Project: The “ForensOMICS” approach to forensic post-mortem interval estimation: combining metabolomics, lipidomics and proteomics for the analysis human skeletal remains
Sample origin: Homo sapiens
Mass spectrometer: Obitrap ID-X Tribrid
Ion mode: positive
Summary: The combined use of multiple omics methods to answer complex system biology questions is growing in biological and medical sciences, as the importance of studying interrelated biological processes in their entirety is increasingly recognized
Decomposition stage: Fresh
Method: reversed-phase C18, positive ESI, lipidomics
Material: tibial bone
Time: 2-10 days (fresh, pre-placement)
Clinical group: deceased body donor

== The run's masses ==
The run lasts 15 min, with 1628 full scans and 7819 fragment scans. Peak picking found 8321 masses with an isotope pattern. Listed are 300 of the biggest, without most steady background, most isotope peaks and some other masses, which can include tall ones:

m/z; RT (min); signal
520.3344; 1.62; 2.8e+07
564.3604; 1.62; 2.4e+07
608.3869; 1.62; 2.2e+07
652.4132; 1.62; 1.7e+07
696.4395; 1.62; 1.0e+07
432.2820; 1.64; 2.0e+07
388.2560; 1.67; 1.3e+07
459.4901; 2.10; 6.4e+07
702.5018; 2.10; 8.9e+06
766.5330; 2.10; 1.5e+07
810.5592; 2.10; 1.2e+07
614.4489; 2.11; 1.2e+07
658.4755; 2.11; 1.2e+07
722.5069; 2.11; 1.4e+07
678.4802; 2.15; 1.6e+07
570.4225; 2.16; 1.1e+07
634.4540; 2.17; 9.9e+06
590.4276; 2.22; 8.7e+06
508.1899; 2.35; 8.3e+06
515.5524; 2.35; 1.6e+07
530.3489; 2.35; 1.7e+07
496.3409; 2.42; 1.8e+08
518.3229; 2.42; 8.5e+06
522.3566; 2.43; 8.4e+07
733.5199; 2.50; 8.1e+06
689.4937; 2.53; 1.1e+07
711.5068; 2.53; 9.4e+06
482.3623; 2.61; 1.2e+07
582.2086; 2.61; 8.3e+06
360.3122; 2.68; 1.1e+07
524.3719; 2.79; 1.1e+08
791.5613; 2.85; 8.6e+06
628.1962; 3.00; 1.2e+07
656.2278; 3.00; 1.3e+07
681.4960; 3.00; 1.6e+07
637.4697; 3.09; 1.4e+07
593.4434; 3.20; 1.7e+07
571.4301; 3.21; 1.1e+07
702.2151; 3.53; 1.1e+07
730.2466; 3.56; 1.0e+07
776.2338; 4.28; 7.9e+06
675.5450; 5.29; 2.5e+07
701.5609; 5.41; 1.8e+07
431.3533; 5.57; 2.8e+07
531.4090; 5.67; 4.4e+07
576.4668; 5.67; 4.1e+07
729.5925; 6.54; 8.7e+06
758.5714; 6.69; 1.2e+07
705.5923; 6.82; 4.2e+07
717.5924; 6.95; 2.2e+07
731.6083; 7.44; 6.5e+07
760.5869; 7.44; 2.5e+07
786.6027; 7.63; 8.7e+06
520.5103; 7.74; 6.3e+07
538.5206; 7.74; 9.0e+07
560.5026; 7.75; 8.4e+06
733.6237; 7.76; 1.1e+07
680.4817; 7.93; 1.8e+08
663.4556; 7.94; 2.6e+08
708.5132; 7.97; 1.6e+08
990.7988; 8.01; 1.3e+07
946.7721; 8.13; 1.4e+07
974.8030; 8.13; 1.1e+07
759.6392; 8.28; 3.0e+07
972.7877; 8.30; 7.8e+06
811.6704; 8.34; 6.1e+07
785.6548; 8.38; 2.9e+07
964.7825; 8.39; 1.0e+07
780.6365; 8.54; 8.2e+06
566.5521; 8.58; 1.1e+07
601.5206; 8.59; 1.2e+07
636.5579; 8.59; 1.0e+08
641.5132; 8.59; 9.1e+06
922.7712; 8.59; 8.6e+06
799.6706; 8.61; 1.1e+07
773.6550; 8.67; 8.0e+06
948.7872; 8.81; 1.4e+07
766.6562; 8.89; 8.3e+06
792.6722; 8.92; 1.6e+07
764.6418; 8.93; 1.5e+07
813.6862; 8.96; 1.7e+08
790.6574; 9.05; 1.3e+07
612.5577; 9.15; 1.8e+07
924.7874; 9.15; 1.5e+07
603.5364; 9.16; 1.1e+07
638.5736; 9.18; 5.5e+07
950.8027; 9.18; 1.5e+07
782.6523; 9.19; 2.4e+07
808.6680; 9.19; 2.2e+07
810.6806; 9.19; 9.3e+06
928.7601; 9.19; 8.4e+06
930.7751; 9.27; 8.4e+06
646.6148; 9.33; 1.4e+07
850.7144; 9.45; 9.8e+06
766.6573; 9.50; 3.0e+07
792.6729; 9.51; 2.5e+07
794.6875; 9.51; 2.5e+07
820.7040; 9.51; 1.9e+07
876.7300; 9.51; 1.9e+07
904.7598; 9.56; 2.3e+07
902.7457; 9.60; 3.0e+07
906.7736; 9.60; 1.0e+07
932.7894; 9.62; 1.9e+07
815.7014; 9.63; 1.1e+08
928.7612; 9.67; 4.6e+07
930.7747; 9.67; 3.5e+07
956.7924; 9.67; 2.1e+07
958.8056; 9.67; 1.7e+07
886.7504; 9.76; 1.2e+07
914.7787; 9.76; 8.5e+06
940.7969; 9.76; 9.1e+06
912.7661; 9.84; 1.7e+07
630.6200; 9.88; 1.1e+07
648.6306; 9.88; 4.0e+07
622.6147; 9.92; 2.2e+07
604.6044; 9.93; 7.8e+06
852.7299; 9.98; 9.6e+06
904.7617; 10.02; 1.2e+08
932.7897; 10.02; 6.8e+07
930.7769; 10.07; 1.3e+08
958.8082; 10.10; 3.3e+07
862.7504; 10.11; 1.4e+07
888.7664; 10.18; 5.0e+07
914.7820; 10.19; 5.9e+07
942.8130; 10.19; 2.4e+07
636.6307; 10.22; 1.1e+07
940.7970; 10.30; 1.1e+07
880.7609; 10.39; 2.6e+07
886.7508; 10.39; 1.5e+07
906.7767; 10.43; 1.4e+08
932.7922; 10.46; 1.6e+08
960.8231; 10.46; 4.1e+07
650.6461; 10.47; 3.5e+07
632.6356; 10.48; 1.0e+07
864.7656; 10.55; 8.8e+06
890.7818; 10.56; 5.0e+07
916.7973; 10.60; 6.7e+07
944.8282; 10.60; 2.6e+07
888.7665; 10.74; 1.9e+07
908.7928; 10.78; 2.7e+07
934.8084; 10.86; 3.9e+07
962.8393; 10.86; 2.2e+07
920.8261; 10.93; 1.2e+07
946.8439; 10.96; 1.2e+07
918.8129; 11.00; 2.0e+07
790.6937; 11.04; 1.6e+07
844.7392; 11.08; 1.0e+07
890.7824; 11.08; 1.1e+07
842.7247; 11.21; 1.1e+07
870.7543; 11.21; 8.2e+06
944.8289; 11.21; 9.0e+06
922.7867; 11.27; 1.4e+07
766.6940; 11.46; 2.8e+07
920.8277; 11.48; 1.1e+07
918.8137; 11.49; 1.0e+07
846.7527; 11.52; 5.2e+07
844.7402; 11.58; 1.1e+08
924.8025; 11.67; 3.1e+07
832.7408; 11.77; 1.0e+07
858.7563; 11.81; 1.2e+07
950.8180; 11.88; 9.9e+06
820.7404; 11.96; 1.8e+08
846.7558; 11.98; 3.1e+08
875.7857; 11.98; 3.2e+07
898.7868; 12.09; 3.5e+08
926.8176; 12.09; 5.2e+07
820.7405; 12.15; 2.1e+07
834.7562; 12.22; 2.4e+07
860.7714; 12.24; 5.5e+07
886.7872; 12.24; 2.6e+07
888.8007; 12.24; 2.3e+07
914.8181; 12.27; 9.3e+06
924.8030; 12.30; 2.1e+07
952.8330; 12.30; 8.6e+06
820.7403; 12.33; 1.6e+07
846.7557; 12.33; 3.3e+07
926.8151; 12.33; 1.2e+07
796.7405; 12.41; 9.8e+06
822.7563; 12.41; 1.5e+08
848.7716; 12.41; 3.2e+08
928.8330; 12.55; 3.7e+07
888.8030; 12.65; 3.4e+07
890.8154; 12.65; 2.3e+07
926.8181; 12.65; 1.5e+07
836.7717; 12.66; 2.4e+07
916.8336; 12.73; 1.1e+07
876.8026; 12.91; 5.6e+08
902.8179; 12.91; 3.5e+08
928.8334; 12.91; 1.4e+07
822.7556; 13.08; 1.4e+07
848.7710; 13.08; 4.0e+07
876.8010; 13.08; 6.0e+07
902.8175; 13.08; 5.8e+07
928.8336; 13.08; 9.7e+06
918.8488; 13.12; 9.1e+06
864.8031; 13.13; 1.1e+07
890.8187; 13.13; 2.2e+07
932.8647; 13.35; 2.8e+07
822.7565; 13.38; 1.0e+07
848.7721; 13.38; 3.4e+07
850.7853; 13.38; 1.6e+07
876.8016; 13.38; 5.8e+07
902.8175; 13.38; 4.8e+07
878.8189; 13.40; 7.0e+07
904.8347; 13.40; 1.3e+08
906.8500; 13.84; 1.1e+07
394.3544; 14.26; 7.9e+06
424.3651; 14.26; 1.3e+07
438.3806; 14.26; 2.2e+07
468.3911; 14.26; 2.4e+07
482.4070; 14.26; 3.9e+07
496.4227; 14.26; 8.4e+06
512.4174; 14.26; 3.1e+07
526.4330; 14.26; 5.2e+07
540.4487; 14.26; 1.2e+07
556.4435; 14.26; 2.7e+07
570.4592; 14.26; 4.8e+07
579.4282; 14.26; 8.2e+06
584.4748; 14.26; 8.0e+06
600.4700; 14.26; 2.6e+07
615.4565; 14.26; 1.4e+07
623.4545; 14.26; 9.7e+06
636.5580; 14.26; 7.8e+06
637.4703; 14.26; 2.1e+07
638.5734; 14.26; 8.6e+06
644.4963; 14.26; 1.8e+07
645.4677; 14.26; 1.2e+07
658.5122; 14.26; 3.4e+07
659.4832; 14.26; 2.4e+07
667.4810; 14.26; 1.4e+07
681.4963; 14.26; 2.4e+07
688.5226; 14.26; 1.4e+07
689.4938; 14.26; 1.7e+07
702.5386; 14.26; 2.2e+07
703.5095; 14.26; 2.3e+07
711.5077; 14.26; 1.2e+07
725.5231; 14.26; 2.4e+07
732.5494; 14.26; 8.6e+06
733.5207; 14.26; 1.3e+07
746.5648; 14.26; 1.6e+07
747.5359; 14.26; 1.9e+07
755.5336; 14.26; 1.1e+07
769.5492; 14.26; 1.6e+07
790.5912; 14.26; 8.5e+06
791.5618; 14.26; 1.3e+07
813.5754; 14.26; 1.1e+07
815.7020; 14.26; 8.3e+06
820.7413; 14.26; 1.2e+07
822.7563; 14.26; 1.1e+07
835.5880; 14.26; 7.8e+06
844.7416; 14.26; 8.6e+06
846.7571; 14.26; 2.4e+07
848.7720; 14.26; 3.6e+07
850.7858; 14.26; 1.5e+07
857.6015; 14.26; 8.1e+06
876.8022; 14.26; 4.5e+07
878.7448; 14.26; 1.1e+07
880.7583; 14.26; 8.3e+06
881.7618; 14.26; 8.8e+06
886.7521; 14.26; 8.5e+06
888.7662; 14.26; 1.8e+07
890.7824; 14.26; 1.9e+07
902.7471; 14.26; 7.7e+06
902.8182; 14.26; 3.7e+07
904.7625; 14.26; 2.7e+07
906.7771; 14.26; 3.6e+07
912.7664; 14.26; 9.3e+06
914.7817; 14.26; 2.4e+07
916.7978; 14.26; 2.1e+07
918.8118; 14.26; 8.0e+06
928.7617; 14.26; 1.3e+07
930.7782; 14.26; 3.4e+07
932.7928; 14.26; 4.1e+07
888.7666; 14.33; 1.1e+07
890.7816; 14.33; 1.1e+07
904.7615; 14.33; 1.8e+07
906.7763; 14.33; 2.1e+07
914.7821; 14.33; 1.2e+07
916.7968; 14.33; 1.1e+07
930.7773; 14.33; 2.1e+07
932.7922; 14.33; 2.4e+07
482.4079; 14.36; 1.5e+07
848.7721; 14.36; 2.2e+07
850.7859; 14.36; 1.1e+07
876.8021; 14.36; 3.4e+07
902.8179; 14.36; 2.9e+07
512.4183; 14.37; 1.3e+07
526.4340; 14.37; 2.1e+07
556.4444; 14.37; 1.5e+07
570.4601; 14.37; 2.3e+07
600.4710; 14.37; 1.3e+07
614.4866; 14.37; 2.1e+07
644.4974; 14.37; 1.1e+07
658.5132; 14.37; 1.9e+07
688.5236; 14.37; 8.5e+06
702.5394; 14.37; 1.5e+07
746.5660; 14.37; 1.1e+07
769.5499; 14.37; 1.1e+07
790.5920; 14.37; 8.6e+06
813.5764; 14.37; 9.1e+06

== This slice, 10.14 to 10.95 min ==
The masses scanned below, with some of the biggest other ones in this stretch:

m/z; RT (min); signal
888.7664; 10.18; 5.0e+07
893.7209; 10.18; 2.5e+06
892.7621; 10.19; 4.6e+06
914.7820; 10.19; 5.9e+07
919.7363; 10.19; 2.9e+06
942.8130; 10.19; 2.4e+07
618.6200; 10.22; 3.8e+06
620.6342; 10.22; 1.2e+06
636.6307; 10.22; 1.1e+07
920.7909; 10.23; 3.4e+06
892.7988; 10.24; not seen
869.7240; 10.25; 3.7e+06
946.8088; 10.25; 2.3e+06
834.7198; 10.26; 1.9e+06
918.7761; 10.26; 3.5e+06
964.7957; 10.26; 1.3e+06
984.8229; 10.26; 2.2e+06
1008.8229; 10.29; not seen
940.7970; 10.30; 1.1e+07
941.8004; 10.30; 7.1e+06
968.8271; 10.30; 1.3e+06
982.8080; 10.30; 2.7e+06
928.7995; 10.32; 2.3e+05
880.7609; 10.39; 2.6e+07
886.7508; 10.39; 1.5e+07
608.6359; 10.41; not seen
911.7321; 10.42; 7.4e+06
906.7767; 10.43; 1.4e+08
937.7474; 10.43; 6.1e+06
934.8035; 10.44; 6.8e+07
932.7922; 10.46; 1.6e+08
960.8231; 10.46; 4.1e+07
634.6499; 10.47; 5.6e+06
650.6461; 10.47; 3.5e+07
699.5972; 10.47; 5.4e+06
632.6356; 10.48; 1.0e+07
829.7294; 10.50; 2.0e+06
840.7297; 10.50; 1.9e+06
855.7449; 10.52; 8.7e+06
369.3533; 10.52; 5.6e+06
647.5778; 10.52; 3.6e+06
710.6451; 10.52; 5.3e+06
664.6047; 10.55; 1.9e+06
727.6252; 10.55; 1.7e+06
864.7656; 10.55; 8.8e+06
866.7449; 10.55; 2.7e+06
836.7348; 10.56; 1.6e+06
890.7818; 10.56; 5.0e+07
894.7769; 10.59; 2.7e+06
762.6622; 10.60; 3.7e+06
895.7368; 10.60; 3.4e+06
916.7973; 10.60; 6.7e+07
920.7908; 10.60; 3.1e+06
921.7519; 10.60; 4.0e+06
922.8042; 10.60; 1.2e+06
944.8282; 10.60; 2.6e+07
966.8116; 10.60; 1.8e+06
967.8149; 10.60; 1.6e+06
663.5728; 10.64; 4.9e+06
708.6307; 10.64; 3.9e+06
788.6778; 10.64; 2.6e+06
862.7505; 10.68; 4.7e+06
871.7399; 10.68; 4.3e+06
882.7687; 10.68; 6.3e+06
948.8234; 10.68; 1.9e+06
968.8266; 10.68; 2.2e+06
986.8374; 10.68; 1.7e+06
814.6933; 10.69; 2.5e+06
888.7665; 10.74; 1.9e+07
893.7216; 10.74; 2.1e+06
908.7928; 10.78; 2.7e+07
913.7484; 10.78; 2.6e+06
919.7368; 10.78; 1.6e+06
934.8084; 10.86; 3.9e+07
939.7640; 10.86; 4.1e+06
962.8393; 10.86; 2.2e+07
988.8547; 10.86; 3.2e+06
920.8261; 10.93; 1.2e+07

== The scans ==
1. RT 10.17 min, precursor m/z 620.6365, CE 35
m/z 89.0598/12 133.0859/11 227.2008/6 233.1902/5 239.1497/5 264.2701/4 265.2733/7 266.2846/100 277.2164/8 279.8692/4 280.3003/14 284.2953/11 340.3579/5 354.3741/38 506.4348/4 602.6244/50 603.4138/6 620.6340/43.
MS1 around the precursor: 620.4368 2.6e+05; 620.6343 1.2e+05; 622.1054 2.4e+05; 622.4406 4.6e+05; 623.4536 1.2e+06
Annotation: Composition C41H82NO2+; not identified further.
Annotated peaks:
  227.2008 C14H27O2+
  233.1902 C16H25O+
  266.2846 C18H36N+
  280.3003 C19H38N+
  284.2953 C18H38NO+
  340.3579 C22H46NO+
  354.3741 C23H48NO+
  602.6244 C41H80NO+ (H2O lost)
  620.6340 precursor

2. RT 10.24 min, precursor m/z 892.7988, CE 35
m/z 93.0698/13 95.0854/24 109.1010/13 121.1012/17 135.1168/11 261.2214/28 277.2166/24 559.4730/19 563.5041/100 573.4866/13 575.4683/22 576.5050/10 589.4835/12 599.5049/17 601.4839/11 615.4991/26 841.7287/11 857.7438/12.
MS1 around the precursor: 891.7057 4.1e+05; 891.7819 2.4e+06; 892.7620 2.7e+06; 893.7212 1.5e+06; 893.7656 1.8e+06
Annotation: C55H106NO7+; most likely C55H102O7 as [M+NH4]+. No structure assigned.
Annotated peaks:
  93.0698 C7H9+
  95.0854 C7H11+
  109.1010 C8H13+
  121.1012 C9H13+
  135.1168 C10H15+
  261.2214 C18H29O+
  277.2166 C18H29O2+
  563.5041 C36H67O4+

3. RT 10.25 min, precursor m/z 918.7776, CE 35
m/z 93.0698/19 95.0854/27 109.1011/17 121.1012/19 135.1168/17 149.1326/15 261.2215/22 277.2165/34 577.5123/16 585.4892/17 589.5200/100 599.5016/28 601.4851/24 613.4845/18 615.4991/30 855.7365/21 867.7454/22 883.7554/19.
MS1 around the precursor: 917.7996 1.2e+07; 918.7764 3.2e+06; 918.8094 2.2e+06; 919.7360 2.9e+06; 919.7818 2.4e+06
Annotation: Tentative composition C56H104NO8+.
Annotated peaks:
  93.0698 C7H9+
  95.0854 C7H11+
  109.1011 C8H13+
  121.1012 C9H13+
  135.1168 C10H15+
  149.1326 C11H17+
  261.2215 C18H29O+
  277.2165 C18H29O2+
  585.4892 C38H65O4+
  589.5200 C38H69O4+
  599.5016 C39H67O4+
  601.4851 C38H65O5+
  615.4991 C39H67O5+

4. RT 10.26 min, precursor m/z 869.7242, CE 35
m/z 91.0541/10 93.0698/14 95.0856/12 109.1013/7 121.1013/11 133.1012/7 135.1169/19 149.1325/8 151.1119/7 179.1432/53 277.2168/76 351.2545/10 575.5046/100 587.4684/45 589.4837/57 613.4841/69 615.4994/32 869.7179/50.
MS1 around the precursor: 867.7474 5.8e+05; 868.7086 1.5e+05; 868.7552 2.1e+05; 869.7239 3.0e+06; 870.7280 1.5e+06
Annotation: Tentative composition C55H97O7+.
Annotated peaks:
  91.0541 C7H7+
  93.0698 C7H9+
  95.0856 C7H11+
  109.1013 C8H13+
  121.1013 C9H13+
  135.1169 C10H15+
  149.1325 C11H17+
  151.1119 C10H15O+
  179.1432 C12H19O+
  277.2168 C18H29O2+
  351.2545 C21H35O4+
  575.5046 C37H67O4+
  587.4684 C37H63O5+
  589.4837 C37H65O5+
  613.4841 C39H65O5+
  615.4994 C39H67O5+
  869.7179 precursor

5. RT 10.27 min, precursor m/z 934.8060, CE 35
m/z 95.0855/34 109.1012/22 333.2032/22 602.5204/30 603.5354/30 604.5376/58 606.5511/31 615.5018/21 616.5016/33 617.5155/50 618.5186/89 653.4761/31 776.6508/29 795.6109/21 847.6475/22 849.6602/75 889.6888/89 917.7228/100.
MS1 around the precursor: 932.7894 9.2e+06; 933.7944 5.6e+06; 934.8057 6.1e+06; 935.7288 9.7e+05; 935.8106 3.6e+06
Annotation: Tentative composition C57H108NO8+. This scan alone may not settle the call.

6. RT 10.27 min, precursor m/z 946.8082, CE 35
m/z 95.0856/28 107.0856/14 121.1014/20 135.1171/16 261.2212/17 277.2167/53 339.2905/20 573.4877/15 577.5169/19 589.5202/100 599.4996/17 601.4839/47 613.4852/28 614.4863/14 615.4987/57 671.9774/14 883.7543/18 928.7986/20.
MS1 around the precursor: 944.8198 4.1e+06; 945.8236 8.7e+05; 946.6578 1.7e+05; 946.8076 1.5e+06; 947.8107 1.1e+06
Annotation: Tentative composition C58H108NO8+.
Annotated peaks:
  95.0856 C7H11+
  107.0856 C8H11+
  121.1014 C9H13+
  135.1171 C10H15+
  261.2212 C18H29O+
  277.2167 C18H29O2+
  339.2905 C21H39O3+
  573.4877 C37H65O4+
  589.5202 C38H69O4+
  601.4839 C38H65O5+
  615.4987 C39H67O5+
  928.7986 C58H106NO7+ (H2O lost)

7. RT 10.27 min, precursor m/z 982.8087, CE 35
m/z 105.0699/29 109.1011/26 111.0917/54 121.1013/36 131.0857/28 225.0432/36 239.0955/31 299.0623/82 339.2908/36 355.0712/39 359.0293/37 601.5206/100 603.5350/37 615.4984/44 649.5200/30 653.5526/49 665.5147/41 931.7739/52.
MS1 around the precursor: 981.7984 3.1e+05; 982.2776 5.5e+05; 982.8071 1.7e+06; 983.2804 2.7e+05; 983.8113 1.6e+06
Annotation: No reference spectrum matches. No confident formula. Small ions: 131.0857 C10H11+, 121.1013 C9H13+, 111.0917 C6H11N2+, 109.1011 C8H13+, 105.0699 C8H9+.

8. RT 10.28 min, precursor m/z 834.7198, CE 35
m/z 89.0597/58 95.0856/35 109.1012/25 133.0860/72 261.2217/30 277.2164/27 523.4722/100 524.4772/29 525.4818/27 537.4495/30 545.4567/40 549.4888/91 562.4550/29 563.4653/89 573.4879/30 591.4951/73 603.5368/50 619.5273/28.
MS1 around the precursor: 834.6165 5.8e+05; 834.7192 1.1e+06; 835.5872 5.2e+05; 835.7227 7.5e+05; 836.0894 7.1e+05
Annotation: Tentative composition C51H96NO7+.
Annotated peaks:
  95.0856 C7H11+
  109.1012 C8H13+
  261.2217 C18H29O+
  277.2164 C18H29O2+
  523.4722 C33H63O4+
  537.4495 C33H61O5+
  545.4567 C35H61O4+
  549.4888 C35H65O4+
  563.4653 C35H63O5+
  573.4879 C37H65O4+
  603.5368 C39H71O4+

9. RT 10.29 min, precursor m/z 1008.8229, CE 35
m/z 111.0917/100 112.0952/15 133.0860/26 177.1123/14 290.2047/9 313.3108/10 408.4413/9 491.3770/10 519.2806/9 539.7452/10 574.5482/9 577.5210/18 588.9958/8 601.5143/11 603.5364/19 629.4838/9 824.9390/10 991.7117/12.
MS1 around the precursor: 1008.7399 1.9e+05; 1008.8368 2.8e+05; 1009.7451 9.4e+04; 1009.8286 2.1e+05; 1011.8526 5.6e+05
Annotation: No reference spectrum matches. No confident formula. Small ions: 111.0917 C6H11N2+.

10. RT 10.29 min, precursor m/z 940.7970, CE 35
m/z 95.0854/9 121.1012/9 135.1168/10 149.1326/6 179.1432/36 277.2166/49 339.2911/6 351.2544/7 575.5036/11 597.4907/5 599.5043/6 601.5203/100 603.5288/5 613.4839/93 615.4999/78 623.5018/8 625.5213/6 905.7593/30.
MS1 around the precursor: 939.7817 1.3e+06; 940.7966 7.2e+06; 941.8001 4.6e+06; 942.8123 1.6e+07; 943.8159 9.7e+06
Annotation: Tentative composition C59H106NO7+.
Annotated peaks:
  95.0854 C7H11+
  121.1012 C9H13+
  135.1168 C10H15+
  149.1326 C11H17+
  179.1432 C12H19O+
  277.2166 C18H29O2+
  351.2544 C21H35O4+
  575.5036 C37H67O4+
  599.5043 C39H67O4+
  601.5203 C39H69O4+
  613.4839 C39H65O5+
  615.4999 C39H67O5+
  623.5018 C41H67O4+
  625.5213 C41H69O4+
  905.7593 C59H101O6+ (H2O + NH3 lost)

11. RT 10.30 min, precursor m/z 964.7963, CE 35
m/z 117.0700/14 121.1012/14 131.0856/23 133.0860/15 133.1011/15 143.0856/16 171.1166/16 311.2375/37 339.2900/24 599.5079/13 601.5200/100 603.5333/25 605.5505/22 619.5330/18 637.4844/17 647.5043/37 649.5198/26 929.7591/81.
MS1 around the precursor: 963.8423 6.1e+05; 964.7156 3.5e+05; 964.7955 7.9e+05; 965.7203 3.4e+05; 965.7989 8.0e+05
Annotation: Tentative composition C59H107NNaO7+. This ion alone may not settle the call.
Annotated peaks:
  117.0700 C9H9+
  121.1012 C9H13+
  131.0856 C10H11+
  143.0856 C11H11+
  171.1166 C13H15+
  311.2375 C22H31O+
  339.2900 C21H39O3+
  601.5200 C39H69O4+

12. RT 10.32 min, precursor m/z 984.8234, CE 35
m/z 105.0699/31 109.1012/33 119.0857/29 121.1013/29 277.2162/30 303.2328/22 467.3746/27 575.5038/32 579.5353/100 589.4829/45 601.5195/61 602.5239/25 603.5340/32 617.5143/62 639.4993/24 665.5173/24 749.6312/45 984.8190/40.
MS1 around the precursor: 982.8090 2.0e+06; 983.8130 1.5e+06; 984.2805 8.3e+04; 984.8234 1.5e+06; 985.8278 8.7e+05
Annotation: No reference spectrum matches. No confident formula. Small ions: 121.1013 C9H13+, 119.0857 C9H11+, 109.1012 C8H13+, 105.0699 C8H9+.

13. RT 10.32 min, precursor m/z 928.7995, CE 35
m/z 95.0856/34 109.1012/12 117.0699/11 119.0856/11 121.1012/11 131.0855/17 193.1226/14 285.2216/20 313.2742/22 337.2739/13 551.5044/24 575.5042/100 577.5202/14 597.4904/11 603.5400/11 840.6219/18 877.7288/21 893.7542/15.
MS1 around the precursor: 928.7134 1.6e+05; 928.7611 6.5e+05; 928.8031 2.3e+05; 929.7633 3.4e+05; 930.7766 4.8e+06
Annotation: Tentative composition C58H106NO7+. This ion alone may not settle the call. The spectrum may be mixed.
Annotated peaks:
  95.0856 C7H11+
  109.1012 C8H13+
  117.0699 C9H9+
  119.0856 C9H11+
  121.1012 C9H13+
  131.0855 C10H11+
  193.1226 C12H17O2+
  285.2216 C20H29O+
  313.2742 C19H37O3+
  337.2739 C21H37O3+
  551.5044 C35H67O4+
  575.5042 C37H67O4+
  577.5202 C37H69O4+
  597.4904 C39H65O4+

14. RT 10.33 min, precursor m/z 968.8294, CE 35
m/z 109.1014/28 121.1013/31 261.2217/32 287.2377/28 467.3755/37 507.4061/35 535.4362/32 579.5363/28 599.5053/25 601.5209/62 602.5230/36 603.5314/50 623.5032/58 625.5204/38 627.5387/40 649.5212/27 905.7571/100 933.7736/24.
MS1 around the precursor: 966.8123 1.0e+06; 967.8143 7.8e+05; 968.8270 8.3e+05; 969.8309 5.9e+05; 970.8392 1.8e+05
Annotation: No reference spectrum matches. No confident formula. Small ions: 121.1013 C9H13+, 109.1014 C8H13+.

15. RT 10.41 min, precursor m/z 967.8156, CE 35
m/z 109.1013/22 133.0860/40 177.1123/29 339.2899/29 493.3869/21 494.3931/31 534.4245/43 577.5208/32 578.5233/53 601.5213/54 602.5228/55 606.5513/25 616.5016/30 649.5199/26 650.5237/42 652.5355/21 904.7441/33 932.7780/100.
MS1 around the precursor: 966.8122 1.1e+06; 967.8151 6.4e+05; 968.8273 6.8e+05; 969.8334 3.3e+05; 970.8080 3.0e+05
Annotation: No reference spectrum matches. No confident formula. Mass differences fit H2O + NH3 to 932.7780. Small ions: 109.1013 C8H13+.

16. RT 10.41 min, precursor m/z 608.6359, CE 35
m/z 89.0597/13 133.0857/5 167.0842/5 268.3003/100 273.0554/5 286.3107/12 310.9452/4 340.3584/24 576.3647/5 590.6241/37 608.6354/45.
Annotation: C40H82NO2+; most likely C40H81NO2 as [M+H]+. No structure assigned.
Annotated peaks:
  268.3003 C18H38N+
  286.3107 C18H40NO+
  340.3584 C22H46NO+
  590.6241 C40H80NO+ (H2O lost)
  608.6354 precursor

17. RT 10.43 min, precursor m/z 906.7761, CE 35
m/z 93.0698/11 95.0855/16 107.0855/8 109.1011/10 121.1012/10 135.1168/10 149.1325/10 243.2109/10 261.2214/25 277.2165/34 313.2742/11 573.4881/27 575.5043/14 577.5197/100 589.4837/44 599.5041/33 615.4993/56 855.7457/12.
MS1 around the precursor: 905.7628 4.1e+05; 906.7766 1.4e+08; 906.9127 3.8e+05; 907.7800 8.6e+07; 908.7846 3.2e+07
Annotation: Tentative: TG 52:3;O2 (C55H100O8, [M+NH4]+). Only the total of carbons and double bonds is known.
Annotated peaks:
  107.0855 C8H11+
  109.1011 C8H13+
  121.1012 C9H13+
  135.1168 C10H15+
  149.1325 C11H17+
  243.2109 C18H27+
  261.2214 C18H29O+
  277.2165 C18H29O2+
  313.2742 C19H37O3+
  573.4881 C37H65O4+
  577.5197 C37H69O4+
  589.4837 C37H65O5+

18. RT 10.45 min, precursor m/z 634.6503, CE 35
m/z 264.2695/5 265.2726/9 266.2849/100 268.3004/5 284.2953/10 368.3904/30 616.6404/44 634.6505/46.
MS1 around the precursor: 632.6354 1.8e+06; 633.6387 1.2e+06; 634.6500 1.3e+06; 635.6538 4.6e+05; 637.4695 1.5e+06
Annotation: Composition C42H84NO2+; not identified further.
Annotated peaks:
  264.2695 C18H34N+
  266.2849 C18H36N+
  268.3004 C18H38N+
  284.2953 C18H38NO+
  368.3904 C24H50NO+
  616.6404 C42H82NO+ (H2O lost)
  634.6505 precursor

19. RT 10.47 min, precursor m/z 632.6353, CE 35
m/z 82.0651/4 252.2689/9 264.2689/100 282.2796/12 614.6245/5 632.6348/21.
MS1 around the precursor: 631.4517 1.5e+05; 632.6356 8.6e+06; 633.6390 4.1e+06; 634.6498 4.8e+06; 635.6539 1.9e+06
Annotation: Composition C42H82NO2+; not identified further. Class: Sphingolipids.
Annotated peaks:
  252.2689 C17H34N+
  264.2689 C18H34N+
  282.2796 C18H36NO+
  614.6245 C42H80NO+ (H2O lost)
  632.6348 precursor

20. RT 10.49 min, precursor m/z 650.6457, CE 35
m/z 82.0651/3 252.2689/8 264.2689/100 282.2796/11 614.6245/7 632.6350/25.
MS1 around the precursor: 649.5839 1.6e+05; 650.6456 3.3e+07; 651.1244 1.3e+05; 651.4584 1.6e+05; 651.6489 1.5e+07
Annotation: [M+H]+ of Cer 18:1;O2/24:0, C42H83NO3 (rule-based lipid annotation). Double-bond positions are not determined.
Annotated peaks:
  252.2689 C17H34N+
  264.2689 C18H34N+
  282.2796 C18H36NO+
  614.6245 C42H80NO+ (2 H2O lost)
  632.6350 C42H82NO2+ (H2O lost)

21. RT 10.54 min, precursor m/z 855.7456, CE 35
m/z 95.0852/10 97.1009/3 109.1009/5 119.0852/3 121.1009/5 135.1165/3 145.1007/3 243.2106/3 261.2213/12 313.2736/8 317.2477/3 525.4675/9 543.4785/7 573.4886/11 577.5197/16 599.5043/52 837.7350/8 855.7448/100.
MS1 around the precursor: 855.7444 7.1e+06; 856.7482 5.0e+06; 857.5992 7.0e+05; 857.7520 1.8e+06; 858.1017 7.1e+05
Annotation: C55H99O6+; most likely C55H98O6 as [M+H]+. No structure assigned.
Annotated peaks:
  95.0852 C7H11+
  97.1009 C7H13+
  109.1009 C8H13+
  119.0852 C9H11+
  121.1009 C9H13+
  135.1165 C10H15+
  145.1007 C11H13+
  243.2106 C18H27+
  261.2213 C18H29O+
  313.2736 C19H37O3+
  317.2477 C21H33O2+
  525.4675 C36H61O2+
  543.4785 C36H63O3+
  573.4886 C37H65O4+
  577.5197 C37H69O4+
  599.5043 C39H67O4+
  837.7350 C55H97O5+ (H2O lost)
  855.7448 precursor

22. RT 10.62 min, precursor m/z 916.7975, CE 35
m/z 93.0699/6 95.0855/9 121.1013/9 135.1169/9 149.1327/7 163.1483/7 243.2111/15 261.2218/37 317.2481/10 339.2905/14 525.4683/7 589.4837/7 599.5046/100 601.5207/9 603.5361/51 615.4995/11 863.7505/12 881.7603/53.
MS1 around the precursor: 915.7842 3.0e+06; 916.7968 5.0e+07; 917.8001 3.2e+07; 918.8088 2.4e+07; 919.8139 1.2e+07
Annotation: [M+NH4]+ of C57H102O7. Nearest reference: TG 54:4;O; the fit is partial.
Annotated peaks:
  135.1169 C10H15+
  149.1327 C11H17+
  163.1483 C12H19+
  243.2111 C18H27+
  261.2218 C18H29O+
  339.2905 C21H39O3+
  589.4837 C37H65O5+
  599.5046 C39H67O4+
  601.5207 C39H69O4+
  863.7505 C57H99O5+ (2 H2O + NH3 lost)
  881.7603 C57H101O6+ (H2O + NH3 lost)

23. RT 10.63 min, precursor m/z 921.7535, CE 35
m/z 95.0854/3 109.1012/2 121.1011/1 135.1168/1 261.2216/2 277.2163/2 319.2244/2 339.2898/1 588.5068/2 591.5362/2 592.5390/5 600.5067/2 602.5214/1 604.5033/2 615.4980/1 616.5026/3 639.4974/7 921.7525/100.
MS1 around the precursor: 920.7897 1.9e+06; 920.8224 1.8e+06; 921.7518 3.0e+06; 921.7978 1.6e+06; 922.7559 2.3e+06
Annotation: Elutes with scan 22, and together they fit one molecule, C57H102O7, as [M+NH4]+ there and [M+Na]+ here. The ion is then C57H102NaO7+.
Annotated peaks:
  95.0854 C7H11+
  109.1012 C8H13+
  121.1011 C9H13+
  135.1168 C10H15+
  261.2216 C18H29O+
  277.2163 C18H29O2+
  319.2244 C18H32NaO3+
  339.2898 C21H39O3+
  591.5362 C38H71O4+
  921.7525 precursor

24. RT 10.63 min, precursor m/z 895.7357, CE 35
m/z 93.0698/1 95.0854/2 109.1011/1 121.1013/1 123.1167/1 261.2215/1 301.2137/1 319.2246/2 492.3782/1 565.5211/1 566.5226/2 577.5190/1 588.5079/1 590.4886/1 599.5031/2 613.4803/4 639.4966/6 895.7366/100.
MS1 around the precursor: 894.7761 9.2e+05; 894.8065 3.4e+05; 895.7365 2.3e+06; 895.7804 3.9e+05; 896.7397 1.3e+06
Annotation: Tentative composition C55H100NaO7+.
Annotated peaks:
  93.0698 C7H9+
  95.0854 C7H11+
  109.1011 C8H13+
  121.1013 C9H13+
  123.1167 C9H15+
  261.2215 C18H29O+
  301.2137 C18H30NaO2+
  319.2246 C18H32NaO3+
  565.5211 C36H69O4+
  613.4803 C37H66NaO5+
  639.4966 C39H68NaO5+
  895.7366 precursor

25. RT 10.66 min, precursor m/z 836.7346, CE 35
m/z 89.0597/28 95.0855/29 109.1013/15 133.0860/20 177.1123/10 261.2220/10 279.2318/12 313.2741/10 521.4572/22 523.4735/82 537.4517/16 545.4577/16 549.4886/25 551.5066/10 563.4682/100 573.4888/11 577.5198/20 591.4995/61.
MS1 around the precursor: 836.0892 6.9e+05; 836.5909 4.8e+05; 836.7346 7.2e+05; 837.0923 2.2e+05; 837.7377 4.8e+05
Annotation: Tentative composition C51H98NO7+. The spectrum may be mixed.
Annotated peaks:
  95.0855 C7H11+
  109.1013 C8H13+
  261.2220 C18H29O+
  279.2318 C18H31O2+
  313.2741 C19H37O3+
  521.4572 C33H61O4+
  523.4735 C33H63O4+
  537.4517 C33H61O5+
  549.4886 C35H65O4+
  563.4682 C35H63O5+
  577.5198 C37H69O4+
  591.4995 C37H67O5+

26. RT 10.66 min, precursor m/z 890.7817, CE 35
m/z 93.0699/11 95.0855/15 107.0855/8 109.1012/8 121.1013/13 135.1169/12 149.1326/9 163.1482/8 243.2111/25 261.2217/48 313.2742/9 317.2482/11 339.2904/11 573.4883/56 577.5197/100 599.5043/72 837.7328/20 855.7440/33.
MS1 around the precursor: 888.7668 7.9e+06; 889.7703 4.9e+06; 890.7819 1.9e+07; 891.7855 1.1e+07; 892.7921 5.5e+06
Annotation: C55H104NO7+; most likely C55H100O7 as [M+NH4]+. No structure assigned.
Annotated peaks:
  93.0699 C7H9+
  95.0855 C7H11+
  107.0855 C8H11+
  109.1012 C8H13+
  121.1013 C9H13+
  135.1169 C10H15+
  149.1326 C11H17+
  163.1482 C12H19+
  243.2111 C18H27+
  261.2217 C18H29O+
  313.2742 C19H37O3+
  317.2482 C21H33O2+
  339.2904 C21H39O3+
  573.4883 C37H65O4+
  577.5197 C37H69O4+
  837.7328 C55H97O5+ (2 H2O + NH3 lost)
  855.7440 C55H99O6+ (H2O + NH3 lost)

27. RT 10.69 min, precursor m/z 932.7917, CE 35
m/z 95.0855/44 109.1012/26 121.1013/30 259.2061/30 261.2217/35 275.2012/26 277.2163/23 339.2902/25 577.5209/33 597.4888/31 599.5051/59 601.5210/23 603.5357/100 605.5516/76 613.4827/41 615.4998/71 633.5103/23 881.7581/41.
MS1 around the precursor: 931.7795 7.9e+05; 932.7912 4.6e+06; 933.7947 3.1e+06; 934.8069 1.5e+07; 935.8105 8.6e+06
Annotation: C57H106NO8+; most likely C57H102O8 as [M+NH4]+. No structure assigned. Class: Glycerolipids.
Annotated peaks:
  95.0855 C7H11+
  109.1012 C8H13+
  121.1013 C9H13+
  259.2061 C18H27O+
  261.2217 C18H29O+
  275.2012 C18H27O2+
  277.2163 C18H29O2+
  339.2902 C21H39O3+
  577.5209 C37H69O4+
  599.5051 C39H67O4+
  601.5210 C39H69O4+
  603.5357 C39H71O4+
  605.5516 C39H73O4+
  615.4998 C39H67O5+
  633.5103 C39H69O6+

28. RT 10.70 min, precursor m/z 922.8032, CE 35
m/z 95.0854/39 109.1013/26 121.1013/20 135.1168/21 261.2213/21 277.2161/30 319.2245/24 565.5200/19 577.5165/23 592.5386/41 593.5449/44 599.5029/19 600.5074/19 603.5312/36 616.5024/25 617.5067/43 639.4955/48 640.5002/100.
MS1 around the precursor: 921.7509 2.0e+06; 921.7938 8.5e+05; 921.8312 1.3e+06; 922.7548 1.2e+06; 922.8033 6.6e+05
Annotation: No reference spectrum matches. No confident formula. Small ions: 135.1168 C10H15+, 121.1013 C9H13+, 109.1013 C8H13+, 95.0854 C7H11+. The spectrum may be mixed.

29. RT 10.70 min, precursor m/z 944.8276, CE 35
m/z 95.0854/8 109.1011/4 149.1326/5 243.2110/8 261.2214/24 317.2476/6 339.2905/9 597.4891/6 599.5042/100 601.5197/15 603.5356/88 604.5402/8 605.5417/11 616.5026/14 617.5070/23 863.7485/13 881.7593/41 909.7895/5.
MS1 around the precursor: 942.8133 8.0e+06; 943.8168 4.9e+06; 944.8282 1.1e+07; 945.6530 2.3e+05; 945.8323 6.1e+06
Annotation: C59H110NO7+; most likely C59H106O7 as [M+NH4]+. No structure assigned.
Annotated peaks:
  95.0854 C7H11+
  109.1011 C8H13+
  149.1326 C11H17+
  243.2110 C18H27+
  261.2214 C18H29O+
  317.2476 C21H33O2+
  339.2905 C21H39O3+
  599.5042 C39H67O4+
  601.5197 C39H69O4+
  603.5356 C39H71O4+
  863.7485 C57H99O5+
  881.7593 C57H101O6+
  909.7895 C59H105O6+ (H2O + NH3 lost)

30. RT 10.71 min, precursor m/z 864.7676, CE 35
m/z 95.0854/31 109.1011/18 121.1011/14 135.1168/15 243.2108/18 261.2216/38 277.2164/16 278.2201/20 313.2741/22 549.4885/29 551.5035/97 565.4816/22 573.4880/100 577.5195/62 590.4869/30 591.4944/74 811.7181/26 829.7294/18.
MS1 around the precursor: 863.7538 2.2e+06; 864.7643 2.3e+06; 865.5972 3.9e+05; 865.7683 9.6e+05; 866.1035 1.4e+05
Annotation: Composition C53H102NO7+; not identified further.
Annotated peaks:
  95.0854 C7H11+
  109.1011 C8H13+
  121.1011 C9H13+
  135.1168 C10H15+
  243.2108 C18H27+
  261.2216 C18H29O+
  277.2164 C18H29O2+
  313.2741 C19H37O3+
  549.4885 C35H65O4+
  551.5035 C35H67O4+
  565.4816 C35H65O5+
  577.5195 C37H69O4+
  811.7181 C53H95O5+ (2 H2O + NH3 lost)
  829.7294 C53H97O6+ (H2O + NH3 lost)

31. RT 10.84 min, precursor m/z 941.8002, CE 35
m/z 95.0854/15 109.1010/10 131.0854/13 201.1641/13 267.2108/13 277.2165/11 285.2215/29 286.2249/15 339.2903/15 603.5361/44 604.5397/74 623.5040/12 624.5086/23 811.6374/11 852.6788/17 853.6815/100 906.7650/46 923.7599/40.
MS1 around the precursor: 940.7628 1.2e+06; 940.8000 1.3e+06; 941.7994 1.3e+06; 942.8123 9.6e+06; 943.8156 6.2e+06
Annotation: Tentative composition C59H106NO7+. What was isolated is the M+1 isotope of that ion.

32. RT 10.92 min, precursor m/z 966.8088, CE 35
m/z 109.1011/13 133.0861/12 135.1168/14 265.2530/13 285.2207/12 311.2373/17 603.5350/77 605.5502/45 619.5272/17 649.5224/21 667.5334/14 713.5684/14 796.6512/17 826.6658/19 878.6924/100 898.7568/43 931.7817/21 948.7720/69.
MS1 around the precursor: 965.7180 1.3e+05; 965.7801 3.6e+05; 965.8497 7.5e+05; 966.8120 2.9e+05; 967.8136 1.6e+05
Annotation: Tentative composition C59H109NNaO7+. This ion alone may not settle the call.
Annotated peaks:
  109.1011 C8H13+
  135.1168 C10H15+
  265.2530 C18H33O+
  285.2207 C20H29O+
  311.2373 C22H31O+
  619.5272 C37H72NaO5+
  713.5684 C43H78NaO6+
  826.6658 C50H91NaO7+•
  898.7568 C55H103NaO7+•

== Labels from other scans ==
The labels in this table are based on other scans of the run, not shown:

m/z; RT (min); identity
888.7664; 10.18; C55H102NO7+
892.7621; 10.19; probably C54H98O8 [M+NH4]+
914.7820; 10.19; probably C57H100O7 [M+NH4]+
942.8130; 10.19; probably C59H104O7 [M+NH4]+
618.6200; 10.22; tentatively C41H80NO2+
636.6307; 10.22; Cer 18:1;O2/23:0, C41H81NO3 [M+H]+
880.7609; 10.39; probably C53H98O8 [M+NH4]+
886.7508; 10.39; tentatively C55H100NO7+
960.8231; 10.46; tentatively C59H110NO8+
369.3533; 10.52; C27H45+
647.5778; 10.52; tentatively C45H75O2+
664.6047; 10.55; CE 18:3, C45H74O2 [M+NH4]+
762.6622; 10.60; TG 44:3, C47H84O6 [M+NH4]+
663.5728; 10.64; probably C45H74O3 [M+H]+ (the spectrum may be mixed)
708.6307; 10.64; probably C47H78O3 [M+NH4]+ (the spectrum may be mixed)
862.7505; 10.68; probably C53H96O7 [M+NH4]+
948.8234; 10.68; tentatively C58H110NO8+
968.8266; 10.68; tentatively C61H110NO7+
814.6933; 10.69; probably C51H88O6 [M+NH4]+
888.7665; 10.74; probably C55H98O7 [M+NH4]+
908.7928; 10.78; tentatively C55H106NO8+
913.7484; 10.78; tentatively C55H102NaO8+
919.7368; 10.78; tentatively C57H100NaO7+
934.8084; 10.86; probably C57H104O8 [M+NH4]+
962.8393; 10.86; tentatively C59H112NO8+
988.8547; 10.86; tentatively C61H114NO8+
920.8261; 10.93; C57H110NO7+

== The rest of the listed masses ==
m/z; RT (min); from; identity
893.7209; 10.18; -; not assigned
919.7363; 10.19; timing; probably [M+Na]+ of the molecule that gives 914.7820 (C57H100O7)
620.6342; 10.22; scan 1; C41H82NO2+
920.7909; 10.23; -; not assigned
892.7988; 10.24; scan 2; probably C55H102O7 [M+NH4]+ (not in the survey scan, so doubtful)
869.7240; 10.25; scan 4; tentatively C55H97O7+
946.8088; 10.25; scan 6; tentatively C58H108NO8+
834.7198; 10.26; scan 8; tentatively C51H96NO7+
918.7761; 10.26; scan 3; tentatively C56H104NO8+
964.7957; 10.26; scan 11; tentatively C59H107NNaO7+
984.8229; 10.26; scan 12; not assigned
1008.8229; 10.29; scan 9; not assigned
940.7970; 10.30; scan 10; tentatively C59H106NO7+
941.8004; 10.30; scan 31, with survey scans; probably an isotope peak of 940.7970
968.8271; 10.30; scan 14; not assigned
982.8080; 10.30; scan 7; not assigned
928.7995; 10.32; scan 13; tentatively C58H106NO7+ (the spectrum may be mixed)
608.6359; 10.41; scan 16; probably C40H81NO2 [M+H]+ (not in the survey scan, so doubtful)
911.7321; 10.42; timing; probably [M+Na]+ of the molecule that gives 906.7767 (tentatively TG 52:3;O2 or an isomer)
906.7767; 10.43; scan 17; tentatively TG 52:3;O2 or an isomer, C55H100O8 [M+NH4]+
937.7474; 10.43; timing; probably [M+Na]+ of the molecule that gives 932.7922 (C57H102O8)
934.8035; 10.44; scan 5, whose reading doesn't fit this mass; not assigned
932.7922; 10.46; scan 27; probably C57H102O8 [M+NH4]+
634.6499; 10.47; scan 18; C42H84NO2+
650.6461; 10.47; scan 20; Cer 18:1;O2/24:0, C42H83NO3 [M+H]+
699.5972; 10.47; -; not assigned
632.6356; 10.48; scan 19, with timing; probably [M+H-H2O]+ of the molecule that gives 650.6461 (Cer 18:1;O2/24:0)
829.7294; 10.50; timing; probably an in-source fragment of the molecule that gives 864.7656 (C53H102NO7+)
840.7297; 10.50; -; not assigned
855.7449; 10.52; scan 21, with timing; probably [M+H-H2O]+ of the molecule that gives 890.7818 (C55H100O7)
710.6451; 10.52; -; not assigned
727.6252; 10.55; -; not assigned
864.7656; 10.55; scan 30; C53H102NO7+
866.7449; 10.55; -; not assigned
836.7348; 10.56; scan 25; tentatively C51H98NO7+ (the spectrum may be mixed)
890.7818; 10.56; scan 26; probably C55H100O7 [M+NH4]+
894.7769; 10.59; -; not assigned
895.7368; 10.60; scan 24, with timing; probably [M+Na]+ of the molecule that gives 890.7818 (C55H100O7)
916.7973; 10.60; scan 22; tentatively TG 54:4;O or an isomer, C57H102O7 [M+NH4]+
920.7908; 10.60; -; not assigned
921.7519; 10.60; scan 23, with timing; probably [M+Na]+ of the molecule that gives 916.7973 (tentatively TG 54:4;O or an isomer)
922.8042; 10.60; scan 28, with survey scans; probably an isotope peak of 920.7908
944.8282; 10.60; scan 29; probably C59H106O7 [M+NH4]+
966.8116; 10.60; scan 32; tentatively C59H109NNaO7+
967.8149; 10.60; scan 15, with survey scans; probably an isotope peak of 966.8116
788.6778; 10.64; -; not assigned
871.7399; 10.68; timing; probably [M+H]+ of the molecule that gives 888.7665 (C55H98O7)
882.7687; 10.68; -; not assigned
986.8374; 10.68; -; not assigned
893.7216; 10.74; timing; probably [M+Na]+ of the molecule that gives 888.7665 (C55H98O7)
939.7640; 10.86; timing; probably [M+Na]+ of the molecule that gives 934.8084 (C57H104O8)

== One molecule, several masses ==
- At 10.19 min, 2 masses probably come from one molecule, C57H100O7: 914.7820 [M+NH4]+ and 919.7363 [M+Na]+.
- At 10.43 min, 2 masses probably come from one molecule, tentatively TG 52:3;O2 or an isomer (C55H100O8): 906.7767 [M+NH4]+ and 911.7321 [M+Na]+.
- At 10.46 min, 2 masses probably come from one molecule, C57H102O8: 932.7922 [M+NH4]+ and 937.7474 [M+Na]+.
- At 10.47 min, 2 masses probably come from one molecule, Cer 18:1;O2/24:0 (C42H83NO3): 650.6461 [M+H]+ and 632.6356 [M+H-H2O]+.
- At 10.56 min, 3 masses probably come from one molecule, C55H100O7: 890.7818 [M+NH4]+, 895.7368 [M+Na]+ and 855.7449 [M+H-H2O]+.
- At 10.60 min, 2 masses probably come from one molecule, tentatively TG 54:4;O or an isomer (C57H102O7): 916.7973 [M+NH4]+ and 921.7519 [M+Na]+.
- At 10.74 min, 3 masses probably come from one molecule, C55H98O7: 888.7665 [M+NH4]+, 871.7399 [M+H]+ and 893.7216 [M+Na]+.
- At 10.86 min, 2 masses probably come from one molecule, C57H104O8: 934.8084 [M+NH4]+ and 939.7640 [M+Na]+.